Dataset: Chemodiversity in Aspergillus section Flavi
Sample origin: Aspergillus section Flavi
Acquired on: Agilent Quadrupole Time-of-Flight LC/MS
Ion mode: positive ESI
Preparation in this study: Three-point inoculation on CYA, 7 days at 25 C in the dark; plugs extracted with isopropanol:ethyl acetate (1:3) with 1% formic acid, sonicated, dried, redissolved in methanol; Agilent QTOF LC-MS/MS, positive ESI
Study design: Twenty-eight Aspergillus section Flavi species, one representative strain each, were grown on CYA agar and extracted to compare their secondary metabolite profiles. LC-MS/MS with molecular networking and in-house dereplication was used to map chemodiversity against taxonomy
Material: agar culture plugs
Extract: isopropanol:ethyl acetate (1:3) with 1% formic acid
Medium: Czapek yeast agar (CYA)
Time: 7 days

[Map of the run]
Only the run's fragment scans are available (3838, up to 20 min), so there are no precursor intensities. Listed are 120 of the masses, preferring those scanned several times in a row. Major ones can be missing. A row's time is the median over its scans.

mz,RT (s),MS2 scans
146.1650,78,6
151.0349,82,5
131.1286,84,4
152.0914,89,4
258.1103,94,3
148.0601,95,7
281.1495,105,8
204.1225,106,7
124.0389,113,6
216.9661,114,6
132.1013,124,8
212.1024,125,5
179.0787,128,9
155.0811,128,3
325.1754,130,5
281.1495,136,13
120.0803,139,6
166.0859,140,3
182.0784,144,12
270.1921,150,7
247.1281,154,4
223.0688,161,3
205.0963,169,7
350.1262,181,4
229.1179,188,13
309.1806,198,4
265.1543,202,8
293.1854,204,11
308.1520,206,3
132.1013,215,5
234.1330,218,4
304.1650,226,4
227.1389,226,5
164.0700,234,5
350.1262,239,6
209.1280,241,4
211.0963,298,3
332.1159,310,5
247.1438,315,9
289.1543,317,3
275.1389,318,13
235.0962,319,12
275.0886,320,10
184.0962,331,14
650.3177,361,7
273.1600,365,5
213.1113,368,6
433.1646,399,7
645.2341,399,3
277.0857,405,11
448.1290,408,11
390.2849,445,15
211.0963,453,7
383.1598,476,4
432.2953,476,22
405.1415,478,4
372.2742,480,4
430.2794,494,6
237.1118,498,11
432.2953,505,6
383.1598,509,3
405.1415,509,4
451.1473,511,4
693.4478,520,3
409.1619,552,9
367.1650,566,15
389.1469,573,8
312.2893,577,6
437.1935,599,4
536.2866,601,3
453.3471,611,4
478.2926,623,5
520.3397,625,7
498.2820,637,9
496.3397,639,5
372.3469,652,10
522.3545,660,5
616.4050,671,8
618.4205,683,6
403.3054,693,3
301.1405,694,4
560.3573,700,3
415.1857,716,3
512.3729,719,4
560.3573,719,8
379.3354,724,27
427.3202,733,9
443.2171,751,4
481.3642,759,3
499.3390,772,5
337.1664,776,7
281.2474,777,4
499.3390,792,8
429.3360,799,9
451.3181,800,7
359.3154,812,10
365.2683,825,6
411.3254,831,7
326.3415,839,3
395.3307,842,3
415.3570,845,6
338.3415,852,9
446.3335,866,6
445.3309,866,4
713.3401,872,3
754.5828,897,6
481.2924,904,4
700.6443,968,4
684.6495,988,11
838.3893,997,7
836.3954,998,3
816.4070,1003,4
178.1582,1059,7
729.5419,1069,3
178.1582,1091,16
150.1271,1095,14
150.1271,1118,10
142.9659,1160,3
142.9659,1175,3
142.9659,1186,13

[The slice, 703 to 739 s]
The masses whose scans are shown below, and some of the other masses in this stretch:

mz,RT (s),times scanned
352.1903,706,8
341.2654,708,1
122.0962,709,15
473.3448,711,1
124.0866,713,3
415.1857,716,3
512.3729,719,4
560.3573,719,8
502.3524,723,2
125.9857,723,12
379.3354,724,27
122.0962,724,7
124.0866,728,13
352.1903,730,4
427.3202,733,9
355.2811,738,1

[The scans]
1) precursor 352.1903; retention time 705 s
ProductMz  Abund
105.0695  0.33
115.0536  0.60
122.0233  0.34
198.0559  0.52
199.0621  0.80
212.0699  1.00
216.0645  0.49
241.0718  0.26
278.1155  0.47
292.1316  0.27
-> Best ion formula, uncertain: C22H26NO3+. (p = 0.55).
Fragment ions:
105.0695 = C8H9+
115.0536 = C9H7+
122.0233 = C6H4NO2+
199.0621 = C12H9NO2+•
212.0699 = C13H10NO2+
216.0645 = C12H10NO3+
241.0718 = C14H11NO3+•
278.1155 = C18H16NO2+ loss of C4H10O
292.1316 = C19H18NO2+ loss of C3H8O

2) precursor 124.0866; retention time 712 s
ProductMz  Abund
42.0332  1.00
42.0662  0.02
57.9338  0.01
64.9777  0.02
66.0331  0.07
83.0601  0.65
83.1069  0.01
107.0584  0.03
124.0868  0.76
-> Ion formula C6H10N3+; adduct and structure open. (p = 0.98).
Fragment ions:
42.0332 = C2H4N+ loss of C4H6N2
66.0331 = C4H4N+ loss of C2H6N2
83.0601 = C4H7N2+ loss of C2H3N
124.0868 = C6H10N3+ (precursor)

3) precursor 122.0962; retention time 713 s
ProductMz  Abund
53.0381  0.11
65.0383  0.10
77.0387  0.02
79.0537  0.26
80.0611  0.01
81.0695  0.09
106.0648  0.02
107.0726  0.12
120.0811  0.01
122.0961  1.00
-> Ion formula C8H12N+; adduct and structure open. (p = 1.00). Likely class: Pyridines and derivatives.
Fragment ions:
53.0381 = C4H5+ loss of C4H7N
65.0383 = C5H5+ loss of C3H7N
77.0387 = C6H5+ loss of C2H7N
79.0537 = C6H7+ loss of C2H5N
81.0695 = C6H9+ loss of C2H3N
106.0648 = C7H8N+ loss of CH4
107.0726 = C7H9N+•
122.0961 = C8H12N+ (precursor)

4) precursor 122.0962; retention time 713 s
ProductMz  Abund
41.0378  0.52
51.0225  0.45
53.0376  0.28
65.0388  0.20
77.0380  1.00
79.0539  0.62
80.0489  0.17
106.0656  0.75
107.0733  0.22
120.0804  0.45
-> Ion C8H12N+, likely [M+H]+ of C8H11N; structure open. (p = 0.98). Likely class: Pyridines and derivatives.
Fragment ions:
41.0378 = C3H5+ loss of C5H7N
51.0225 = C4H3+ loss of C4H9N
53.0376 = C4H5+ loss of C4H7N
65.0388 = C5H5+ loss of C3H7N
77.0380 = C6H5+ loss of C2H7N
79.0539 = C6H7+ loss of C2H5N
80.0489 = C5H6N+ loss of C3H6
106.0656 = C7H8N+ loss of CH4
107.0733 = C7H9N+•
Structure candidates for C8H11N [M+H]+, most likely first:
2,4,6-Trimethylpyridine, Cc1cc(C)nc(C)c1 (28%)
2,3,6-trimethylpyridine, Cc1ccc(C)c(C)n1 (6%)
2,3,5-Trimethylpyridine, Cc1cnc(C)c(C)c1 (4%)
none of these (62%)

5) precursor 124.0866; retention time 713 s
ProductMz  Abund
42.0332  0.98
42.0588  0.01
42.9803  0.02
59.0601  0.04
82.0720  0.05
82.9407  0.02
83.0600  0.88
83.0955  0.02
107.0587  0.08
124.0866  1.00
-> Ion formula C6H10N3+; adduct and structure open. (p = 1.00).
Fragment ions:
42.0332 = C2H4N+ loss of C4H6N2
59.0601 = C2H7N2+ loss of C4H3N
83.0600 = C4H7N2+ loss of C2H3N
124.0866 = C6H10N3+ (precursor)

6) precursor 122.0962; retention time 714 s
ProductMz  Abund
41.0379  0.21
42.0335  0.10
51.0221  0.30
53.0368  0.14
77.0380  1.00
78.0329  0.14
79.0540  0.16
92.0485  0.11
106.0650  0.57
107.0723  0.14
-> Ion C8H12N+, likely [M+H]+ of C8H11N; structure open. (p = 0.98). Likely class: Pyridines and derivatives.
Fragment ions:
41.0379 = C3H5+ loss of C5H7N
42.0335 = C2H4N+ loss of C6H8
51.0221 = C4H3+ loss of C4H9N
77.0380 = C6H5+ loss of C2H7N
78.0329 = C5H4N+ loss of C3H8
79.0540 = C6H7+ loss of C2H5N
92.0485 = C6H6N+ loss of C2H6
106.0650 = C7H8N+ loss of CH4
107.0723 = C7H9N+•
Structure candidates for C8H11N [M+H]+, most likely first:
2,4,6-Trimethylpyridine, Cc1cc(C)nc(C)c1 (28%)
2,3,6-trimethylpyridine, Cc1ccc(C)c(C)n1 (6%)
2,3,5-Trimethylpyridine, Cc1cnc(C)c(C)c1 (4%)
none of these (62%)

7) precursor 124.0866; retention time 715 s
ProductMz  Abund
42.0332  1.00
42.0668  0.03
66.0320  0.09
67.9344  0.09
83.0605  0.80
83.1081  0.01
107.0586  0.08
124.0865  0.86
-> Ion formula C6H10N3+; adduct and structure open. (p = 1.00).
Fragment ions:
42.0332 = C2H4N+ loss of C4H6N2
83.0605 = C4H7N2+ loss of C2H3N
124.0865 = C6H10N3+ (precursor)

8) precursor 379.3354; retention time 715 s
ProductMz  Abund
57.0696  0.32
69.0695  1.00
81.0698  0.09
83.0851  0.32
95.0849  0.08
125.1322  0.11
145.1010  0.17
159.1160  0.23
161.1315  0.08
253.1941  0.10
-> Ion formula C28H43+; adduct and structure open. (p = 1.00). Likely class: Steroids and steroid derivatives.
Fragment ions:
57.0696 = C4H9+
69.0695 = C5H9+
81.0698 = C6H9+
83.0851 = C6H11+
95.0849 = C7H11+
125.1322 = C9H17+
145.1010 = C11H13+
159.1160 = C12H15+
161.1315 = C12H17+
253.1941 = C19H25+
Structure candidates, most likely first:
Ergosterol, CC(C)C(C)C=CC(C)C1CCC2C3=CC=C4CC(O)CCC4(C)C3CCC21C as [M+H-H2O]+ (26%)
CC(C)C(C)C=CC(C)C1CCC2C3C(O)C=C4CC(O)CCC4(C)C3CCC12C as [M+H-2H2O]+ (8%)
CC1=C(C=CC2=CCCC3(C)C2CCC3C(C)C=CC(C)C(C)C)CC(O)CC1 as [M+H-H2O]+ (4%)
ergosta-7,22-diene-3beta,6beta-diol, CC(C)C(C)C=CC(C)C1CCC2C3=CC(O)C4CC(O)CCC4(C)C3CCC21C as [M+H-2H2O]+ (3%)
none of these (59%)

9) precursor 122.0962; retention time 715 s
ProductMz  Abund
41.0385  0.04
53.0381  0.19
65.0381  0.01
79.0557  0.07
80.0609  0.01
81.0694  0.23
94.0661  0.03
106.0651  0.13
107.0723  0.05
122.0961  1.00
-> Ion formula C8H12N+; adduct and structure open. (p = 1.00). Likely class: Pyridines and derivatives.
Fragment ions:
41.0385 = C3H5+ loss of C5H7N
53.0381 = C4H5+ loss of C4H7N
65.0381 = C5H5+ loss of C3H7N
81.0694 = C6H9+ loss of C2H3N
106.0651 = C7H8N+ loss of CH4
107.0723 = C7H9N+•
122.0961 = C8H12N+ (precursor)

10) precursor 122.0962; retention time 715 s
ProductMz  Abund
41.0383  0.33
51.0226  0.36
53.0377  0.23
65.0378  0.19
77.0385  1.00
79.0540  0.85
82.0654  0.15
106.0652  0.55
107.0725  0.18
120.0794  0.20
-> Ion C8H12N+, likely [M+H]+ of C8H11N; structure open. (p = 0.98). Likely class: Pyridines and derivatives.
Fragment ions:
41.0383 = C3H5+ loss of C5H7N
51.0226 = C4H3+ loss of C4H9N
53.0377 = C4H5+ loss of C4H7N
65.0378 = C5H5+ loss of C3H7N
77.0385 = C6H5+ loss of C2H7N
79.0540 = C6H7+ loss of C2H5N
82.0654 = C5H8N+ loss of C3H4
106.0652 = C7H8N+ loss of CH4
107.0725 = C7H9N+•
Structure candidates for C8H11N [M+H]+, most likely first:
2,4,6-Trimethylpyridine, Cc1cc(C)nc(C)c1 (28%)
2,3,6-trimethylpyridine, Cc1ccc(C)c(C)n1 (6%)
2,3,5-Trimethylpyridine, Cc1cnc(C)c(C)c1 (4%)
none of these (62%)

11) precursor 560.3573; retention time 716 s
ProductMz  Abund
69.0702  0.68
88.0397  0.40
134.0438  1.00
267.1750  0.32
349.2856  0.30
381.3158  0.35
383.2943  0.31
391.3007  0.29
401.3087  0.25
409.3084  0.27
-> Best ion formula, uncertain: C32H50NO7+. (p = 0.53).
Fragment ions:
69.0702 = C5H9+
88.0397 = C3H6NO2+
134.0438 = C4H8NO4+
381.3158 = C27H41O+
383.2943 = C26H39O2+
409.3084 = C28H41O2+

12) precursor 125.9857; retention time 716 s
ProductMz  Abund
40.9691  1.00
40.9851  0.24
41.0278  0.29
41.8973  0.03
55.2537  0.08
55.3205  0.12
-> Likely inorganic or metal-containing ion. A better scan would help confirm this. (p = 0.78)

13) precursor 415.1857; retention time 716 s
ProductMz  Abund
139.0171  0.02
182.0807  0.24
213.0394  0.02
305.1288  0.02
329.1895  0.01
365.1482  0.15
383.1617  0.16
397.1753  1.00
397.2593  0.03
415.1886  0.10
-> Ion C22H27N2O6+, likely [M+H]+ of C22H26N2O6; structure open. (p = 0.99).
Fragment ions:
182.0807 = C9H12NO3+
365.1482 = C21H21N2O4+
397.1753 = C22H25N2O5+ loss of H2O
415.1886 = C22H27N2O6+ (precursor)

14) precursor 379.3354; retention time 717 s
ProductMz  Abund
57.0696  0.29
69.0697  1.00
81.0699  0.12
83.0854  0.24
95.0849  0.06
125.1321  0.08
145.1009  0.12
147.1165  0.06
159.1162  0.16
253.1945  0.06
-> Ion formula C28H43+; adduct and structure open. (p = 1.00). Likely class: Steroids and steroid derivatives.
Fragment ions:
57.0696 = C4H9+
69.0697 = C5H9+
81.0699 = C6H9+
83.0854 = C6H11+
95.0849 = C7H11+
125.1321 = C9H17+
145.1009 = C11H13+
147.1165 = C11H15+
159.1162 = C12H15+
253.1945 = C19H25+
Structure candidates, most likely first:
Ergosterol, CC(C)C(C)C=CC(C)C1CCC2C3=CC=C4CC(O)CCC4(C)C3CCC21C as [M+H-H2O]+ (26%)
CC(C)C(C)C=CC(C)C1CCC2C3C(O)C=C4CC(O)CCC4(C)C3CCC12C as [M+H-2H2O]+ (8%)
CC1=C(C=CC2=CCCC3(C)C2CCC3C(C)C=CC(C)C(C)C)CC(O)CC1 as [M+H-H2O]+ (4%)
ergosta-7,22-diene-3beta,6beta-diol, CC(C)C(C)C=CC(C)C1CCC2C3=CC(O)C4CC(O)CCC4(C)C3CCC21C as [M+H-2H2O]+ (3%)
none of these (59%)

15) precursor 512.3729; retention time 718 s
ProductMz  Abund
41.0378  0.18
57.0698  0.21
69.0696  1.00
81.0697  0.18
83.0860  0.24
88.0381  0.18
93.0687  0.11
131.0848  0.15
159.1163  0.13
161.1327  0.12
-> Ion formula C32H50NO4+; adduct and structure open. (p = 0.96). Likely class: Steroids and steroid derivatives.
Fragment ions:
41.0378 = C3H5+
57.0698 = C4H9+
69.0696 = C5H9+
81.0697 = C6H9+
83.0860 = C6H11+
88.0381 = C3H6NO2+
93.0687 = C7H9+
131.0848 = C10H11+
159.1163 = C12H15+
161.1327 = C12H17+
Structure candidates for C32H49NO4 [M+H]+, most likely first:
1-(ergostan-3beta-yl)-aspartate, CC(C)C(C)C=CC(C)C1CCC2C3=CC=C4CC(OC(=O)C(N)CC(=O)O)CCC4(C)C3CCC21C (37%)
none of these (63%)

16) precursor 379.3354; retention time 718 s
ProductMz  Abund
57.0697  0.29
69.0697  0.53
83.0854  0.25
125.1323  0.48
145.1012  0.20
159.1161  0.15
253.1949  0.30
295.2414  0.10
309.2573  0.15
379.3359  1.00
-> Ion formula C28H43+; adduct and structure open. (p = 1.00). Likely class: Steroids and steroid derivatives.
Fragment ions:
57.0697 = C4H9+
69.0697 = C5H9+
83.0854 = C6H11+
125.1323 = C9H17+
145.1012 = C11H13+
159.1161 = C12H15+
253.1949 = C19H25+
295.2414 = C22H31+ loss of C6H12
309.2573 = C23H33+ loss of C5H10
379.3359 = C28H43+ (precursor)
Structure candidates, most likely first:
Ergosterol, CC(C)C(C)C=CC(C)C1CCC2C3=CC=C4CC(O)CCC4(C)C3CCC21C as [M+H-H2O]+ (26%)
CC(C)C(C)C=CC(C)C1CCC2C3C(O)C=C4CC(O)CCC4(C)C3CCC12C as [M+H-2H2O]+ (8%)
CC1=C(C=CC2=CCCC3(C)C2CCC3C(C)C=CC(C)C(C)C)CC(O)CC1 as [M+H-H2O]+ (4%)
ergosta-7,22-diene-3beta,6beta-diol, CC(C)C(C)C=CC(C)C1CCC2C3=CC(O)C4CC(O)CCC4(C)C3CCC21C as [M+H-2H2O]+ (3%)
none of these (59%)

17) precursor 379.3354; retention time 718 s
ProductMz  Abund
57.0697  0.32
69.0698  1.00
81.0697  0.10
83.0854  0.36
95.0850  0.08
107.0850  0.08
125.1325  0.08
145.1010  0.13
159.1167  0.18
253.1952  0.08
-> Ion formula C28H43+; adduct and structure open. (p = 1.00). Likely class: Steroids and steroid derivatives.
Fragment ions:
57.0697 = C4H9+
69.0698 = C5H9+
81.0697 = C6H9+
83.0854 = C6H11+
95.0850 = C7H11+
107.0850 = C8H11+
125.1325 = C9H17+
145.1010 = C11H13+
159.1167 = C12H15+
253.1952 = C19H25+
Structure candidates, most likely first:
Ergosterol, CC(C)C(C)C=CC(C)C1CCC2C3=CC=C4CC(O)CCC4(C)C3CCC21C as [M+H-H2O]+ (26%)
CC(C)C(C)C=CC(C)C1CCC2C3C(O)C=C4CC(O)CCC4(C)C3CCC12C as [M+H-2H2O]+ (8%)
CC1=C(C=CC2=CCCC3(C)C2CCC3C(C)C=CC(C)C(C)C)CC(O)CC1 as [M+H-H2O]+ (4%)
ergosta-7,22-diene-3beta,6beta-diol, CC(C)C(C)C=CC(C)C1CCC2C3=CC(O)C4CC(O)CCC4(C)C3CCC21C as [M+H-2H2O]+ (3%)
none of these (59%)

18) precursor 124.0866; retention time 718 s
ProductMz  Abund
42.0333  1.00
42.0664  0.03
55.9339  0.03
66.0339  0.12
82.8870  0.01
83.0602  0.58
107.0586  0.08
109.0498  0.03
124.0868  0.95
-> Ion formula C6H10N3+; adduct and structure open. (p = 1.00).
Fragment ions:
42.0333 = C2H4N+ loss of C4H6N2
66.0339 = C4H4N+ loss of C2H6N2
83.0602 = C4H7N2+ loss of C2H3N
124.0868 = C6H10N3+ (precursor)

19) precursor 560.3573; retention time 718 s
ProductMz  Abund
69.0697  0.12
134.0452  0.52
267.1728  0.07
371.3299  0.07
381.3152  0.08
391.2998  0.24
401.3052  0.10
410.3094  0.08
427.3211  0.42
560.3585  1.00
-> Best ion formula, uncertain: C32H50NO7+. (p = 0.86).
Fragment ions:
69.0697 = C5H9+
134.0452 = C4H8NO4+
267.1728 = C19H23O+
371.3299 = C26H43O+
381.3152 = C27H41O+
391.2998 = C28H39O+
401.3052 = C26H41O3+
410.3094 = C20H44NO7+
427.3211 = C28H43O3+
560.3585 = C32H50NO7+ (precursor)

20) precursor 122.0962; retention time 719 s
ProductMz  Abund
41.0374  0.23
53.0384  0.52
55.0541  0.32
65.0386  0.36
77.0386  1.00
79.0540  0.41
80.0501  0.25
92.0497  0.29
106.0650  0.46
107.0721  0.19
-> Ion formula C8H12N+; adduct and structure open. (p = 1.00). Likely class: Pyridines and derivatives.
Fragment ions:
53.0384 = C4H5+ loss of C4H7N
55.0541 = C4H7+ loss of C4H5N
65.0386 = C5H5+ loss of C3H7N
77.0386 = C6H5+ loss of C2H7N
79.0540 = C6H7+ loss of C2H5N
80.0501 = C5H6N+ loss of C3H6
92.0497 = C6H6N+ loss of C2H6
106.0650 = C7H8N+ loss of CH4
107.0721 = C7H9N+•

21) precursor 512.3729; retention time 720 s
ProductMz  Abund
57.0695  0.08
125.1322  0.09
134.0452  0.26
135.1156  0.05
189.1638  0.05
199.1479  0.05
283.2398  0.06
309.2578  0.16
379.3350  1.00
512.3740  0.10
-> [M+H]+ of C32H49NO4, probably 1-(ergostan-3beta-yl)-aspartate, CC(C)C(C)C=CC(C)C1CCC2C3=CC=C4CC(OC(=O)C(N)CC(=O)O)CCC4(C)C3CCC21C. (p = 0.70). Likely class: Steroids and steroid derivatives.
Fragment ions:
57.0695 = C4H9+
125.1322 = C9H17+ from *C(C)C=CC(C)C(C)C
134.0452 = C4H8NO4+ from *OC(=O)C(N)CC(=O)O
135.1156 = C10H15+
189.1638 = C14H21+
199.1479 = C15H19+
283.2398 = C21H31+
309.2578 = C23H33+
379.3350 = C28H43+
512.3740 = C32H50NO4+ (precursor)
Structure candidates for C32H49NO4 [M+H]+, most likely first:
1-(ergostan-3beta-yl)-aspartate, CC(C)C(C)C=CC(C)C1CCC2C3=CC=C4CC(OC(=O)C(N)CC(=O)O)CCC4(C)C3CCC21C (70%)
none of these (30%)

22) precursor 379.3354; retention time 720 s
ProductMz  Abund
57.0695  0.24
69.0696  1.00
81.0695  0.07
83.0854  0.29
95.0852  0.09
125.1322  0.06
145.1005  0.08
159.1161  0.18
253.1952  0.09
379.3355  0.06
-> Ion formula C28H43+; adduct and structure open. (p = 1.00). Likely class: Steroids and steroid derivatives.
Fragment ions:
57.0695 = C4H9+
69.0696 = C5H9+
81.0695 = C6H9+
83.0854 = C6H11+
95.0852 = C7H11+
125.1322 = C9H17+
145.1005 = C11H13+
159.1161 = C12H15+
253.1952 = C19H25+
379.3355 = C28H43+ (precursor)
Structure candidates, most likely first:
Ergosterol, CC(C)C(C)C=CC(C)C1CCC2C3=CC=C4CC(O)CCC4(C)C3CCC21C as [M+H-H2O]+ (26%)
CC(C)C(C)C=CC(C)C1CCC2C3C(O)C=C4CC(O)CCC4(C)C3CCC12C as [M+H-2H2O]+ (8%)
CC1=C(C=CC2=CCCC3(C)C2CCC3C(C)C=CC(C)C(C)C)CC(O)CC1 as [M+H-H2O]+ (4%)
ergosta-7,22-diene-3beta,6beta-diol, CC(C)C(C)C=CC(C)C1CCC2C3=CC(O)C4CC(O)CCC4(C)C3CCC21C as [M+H-2H2O]+ (3%)
none of these (59%)

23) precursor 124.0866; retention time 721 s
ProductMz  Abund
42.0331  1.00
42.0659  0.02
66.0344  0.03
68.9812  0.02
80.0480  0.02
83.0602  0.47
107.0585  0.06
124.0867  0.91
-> Ion formula C6H10N3+; adduct and structure open. (p = 1.00).
Fragment ions:
42.0331 = C2H4N+ loss of C4H6N2
83.0602 = C4H7N2+ loss of C2H3N
124.0867 = C6H10N3+ (precursor)

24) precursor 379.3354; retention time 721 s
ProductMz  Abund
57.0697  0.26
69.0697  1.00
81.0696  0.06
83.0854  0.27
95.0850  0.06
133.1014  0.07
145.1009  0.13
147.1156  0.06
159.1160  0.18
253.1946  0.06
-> Ion formula C28H43+; adduct and structure open. (p = 1.00). Likely class: Steroids and steroid derivatives.
Fragment ions:
57.0697 = C4H9+
69.0697 = C5H9+
81.0696 = C6H9+
83.0854 = C6H11+
95.0850 = C7H11+
133.1014 = C10H13+
145.1009 = C11H13+
147.1156 = C11H15+
159.1160 = C12H15+
253.1946 = C19H25+
Structure candidates, most likely first:
Ergosterol, CC(C)C(C)C=CC(C)C1CCC2C3=CC=C4CC(O)CCC4(C)C3CCC21C as [M+H-H2O]+ (26%)
CC(C)C(C)C=CC(C)C1CCC2C3C(O)C=C4CC(O)CCC4(C)C3CCC12C as [M+H-2H2O]+ (8%)
CC1=C(C=CC2=CCCC3(C)C2CCC3C(C)C=CC(C)C(C)C)CC(O)CC1 as [M+H-H2O]+ (4%)
ergosta-7,22-diene-3beta,6beta-diol, CC(C)C(C)C=CC(C)C1CCC2C3=CC(O)C4CC(O)CCC4(C)C3CCC21C as [M+H-2H2O]+ (3%)
none of these (59%)

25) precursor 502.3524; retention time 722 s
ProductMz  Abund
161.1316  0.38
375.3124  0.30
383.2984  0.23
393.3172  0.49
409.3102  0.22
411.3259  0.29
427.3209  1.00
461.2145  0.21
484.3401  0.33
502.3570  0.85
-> Losses from the precursor: H2O to 484.3401, C2H5NO2 to 427.3209. Small ions: 161.1316 C12H17+.

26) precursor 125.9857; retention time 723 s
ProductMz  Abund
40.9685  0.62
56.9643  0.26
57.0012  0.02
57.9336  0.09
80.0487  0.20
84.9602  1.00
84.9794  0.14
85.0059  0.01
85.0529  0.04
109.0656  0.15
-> Likely inorganic or metal-containing ion. (p = 0.80)

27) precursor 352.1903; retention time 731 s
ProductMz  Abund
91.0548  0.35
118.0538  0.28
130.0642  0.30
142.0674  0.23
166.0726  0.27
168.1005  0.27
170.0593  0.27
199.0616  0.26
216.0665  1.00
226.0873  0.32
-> Best ion formula, uncertain: C22H26NO3+.

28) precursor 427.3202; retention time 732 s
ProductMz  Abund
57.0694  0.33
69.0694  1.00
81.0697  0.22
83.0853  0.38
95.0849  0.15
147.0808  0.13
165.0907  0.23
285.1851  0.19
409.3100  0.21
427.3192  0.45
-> Ion formula C28H43O3+; adduct and structure open. (p = 1.00). Likely class: Steroids and steroid derivatives.
Fragment ions:
57.0694 = C4H9+
69.0694 = C5H9+
81.0697 = C6H9+
83.0853 = C6H11+
95.0849 = C7H11+
147.0808 = C10H11O+
165.0907 = C10H13O2+
285.1851 = C19H25O2+
409.3100 = C28H41O2+ loss of H2O
427.3192 = C28H43O3+ (precursor)

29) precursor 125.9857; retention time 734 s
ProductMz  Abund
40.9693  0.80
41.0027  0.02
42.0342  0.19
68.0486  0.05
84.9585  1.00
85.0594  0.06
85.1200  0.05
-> Likely inorganic or metal-containing ion. A better scan would help confirm this. (p = 0.78)

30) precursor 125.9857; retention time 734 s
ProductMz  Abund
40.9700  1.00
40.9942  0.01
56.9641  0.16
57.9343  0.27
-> Likely inorganic or metal-containing ion. (p = 0.80)

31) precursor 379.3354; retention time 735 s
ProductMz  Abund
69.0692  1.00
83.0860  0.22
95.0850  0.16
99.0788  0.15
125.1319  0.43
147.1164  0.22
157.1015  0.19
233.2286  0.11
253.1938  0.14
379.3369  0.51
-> [M+H-H2O]+ of C28H44O; best candidate, uncertain: Ergosterol, CC(C)C(C)C=CC(C)C1CCC2C3=CC=C4CC(O)CCC4(C)C3CCC21C. (p = 0.55). Likely class: Steroids and steroid derivatives.
Fragment ions:
69.0692 = C5H9+
83.0860 = C6H11+
95.0850 = C7H11+
125.1319 = C9H17+
147.1164 = C11H15+
157.1015 = C12H13+
253.1938 = C19H25+
379.3369 = C28H43+ (precursor)
Structure candidates for C28H44O [M+H-H2O]+, most likely first:
Ergosterol, CC(C)C(C)C=CC(C)C1CCC2C3=CC=C4CC(O)CCC4(C)C3CCC21C (55%)
none of these (45%)

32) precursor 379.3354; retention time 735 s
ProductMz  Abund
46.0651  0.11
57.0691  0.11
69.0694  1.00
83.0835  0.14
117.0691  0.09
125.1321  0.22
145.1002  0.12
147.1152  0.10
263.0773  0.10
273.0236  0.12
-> [M+H-H2O]+ of C28H44O; a weak lead is Ergosterol, CC(C)C(C)C=CC(C)C1CCC2C3=CC=C4CC(O)CCC4(C)C3CCC21C or something close to it. (p = 0.57). Likely class: Steroids and steroid derivatives.
Fragment ions:
57.0691 = C4H9+
69.0694 = C5H9+
117.0691 = C9H9+
125.1321 = C9H17+
145.1002 = C11H13+
Structure candidates for C28H44O [M+H-H2O]+, most likely first:
Ergosterol, CC(C)C(C)C=CC(C)C1CCC2C3=CC=C4CC(O)CCC4(C)C3CCC21C (33%)
ergosta-5,7,24(28)-trien-3beta-ol, C=C(CCC(C)C1CCC2C3=CC=C4CC(O)CCC4(C)C3CCC21C)C(C)C (3%)
none of these (64%)

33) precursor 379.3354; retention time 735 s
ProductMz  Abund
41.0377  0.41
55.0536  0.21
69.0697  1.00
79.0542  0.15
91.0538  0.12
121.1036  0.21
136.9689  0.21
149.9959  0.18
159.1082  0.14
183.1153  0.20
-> Best ion formula, uncertain: C28H43+. (p = 0.84).
Fragment ions:
41.0377 = C3H5+
55.0536 = C4H7+
69.0697 = C5H9+
79.0542 = C6H7+
91.0538 = C7H7+
183.1153 = C14H15+
Structure candidates for C28H44O [M+H-H2O]+, most likely first:
Ergosterol, CC(C)C(C)C=CC(C)C1CCC2C3=CC=C4CC(O)CCC4(C)C3CCC21C (10%)
ergosta-5,7,24(28)-trien-3beta-ol, C=C(CCC(C)C1CCC2C3=CC=C4CC(O)CCC4(C)C3CCC21C)C(C)C (3%)
none of these (87%)

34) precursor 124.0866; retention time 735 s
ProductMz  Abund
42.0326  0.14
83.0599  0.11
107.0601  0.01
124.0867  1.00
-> Ion formula C6H10N3+; adduct and structure open.

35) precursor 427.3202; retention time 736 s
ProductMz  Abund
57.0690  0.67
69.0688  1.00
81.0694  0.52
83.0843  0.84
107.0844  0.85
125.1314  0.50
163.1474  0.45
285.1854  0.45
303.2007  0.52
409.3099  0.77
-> Losses from the precursor: H2O to 409.3099. Small ions: 163.1474 C12H19+, 125.1314 C9H17+, 81.0694 C6H9+, 57.0690 C4H9+.

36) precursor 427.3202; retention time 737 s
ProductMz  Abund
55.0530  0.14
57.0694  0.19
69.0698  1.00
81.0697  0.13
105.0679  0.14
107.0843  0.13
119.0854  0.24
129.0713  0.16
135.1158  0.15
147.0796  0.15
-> Ion C28H43O3+, likely [M+H]+ of C28H42O3; structure open. (p = 0.82).
Fragment ions:
57.0694 = C4H9+
69.0698 = C5H9+
81.0697 = C6H9+
107.0843 = C8H11+
119.0854 = C9H11+
135.1158 = C10H15+
147.0796 = C10H11O+

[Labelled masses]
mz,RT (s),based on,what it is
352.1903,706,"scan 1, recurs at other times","tentatively C22H26NO3+ (perhaps background, or a peak's tail)"
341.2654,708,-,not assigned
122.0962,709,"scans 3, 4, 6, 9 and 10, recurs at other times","probably C8H11N [M+H]+ (perhaps background, or a peak's tail)"
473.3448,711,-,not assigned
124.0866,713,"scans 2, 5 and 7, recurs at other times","C6H10N3+ (perhaps background, or a peak's tail)"
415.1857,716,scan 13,probably C22H26N2O6 [M+H]+
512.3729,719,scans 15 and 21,"likely 1-(ergostan-3beta-yl)-aspartate, C32H49NO4 [M+H]+"
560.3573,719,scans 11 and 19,tentatively C32H50NO7+
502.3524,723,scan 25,not assigned
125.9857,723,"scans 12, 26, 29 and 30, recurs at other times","probably an inorganic or metal-containing ion (perhaps background, or a peak's tail)"
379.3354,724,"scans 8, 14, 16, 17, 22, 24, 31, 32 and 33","tentatively Ergosterol, C28H44O [M+H-H2O]+"
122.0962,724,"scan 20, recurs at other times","C8H12N+ (perhaps background, or a peak's tail)"
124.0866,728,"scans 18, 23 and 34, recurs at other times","C6H10N3+ (perhaps background, or a peak's tail)"
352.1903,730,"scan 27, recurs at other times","tentatively C22H26NO3+ (perhaps background, or a peak's tail)"
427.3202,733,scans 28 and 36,probably C28H42O3 [M+H]+
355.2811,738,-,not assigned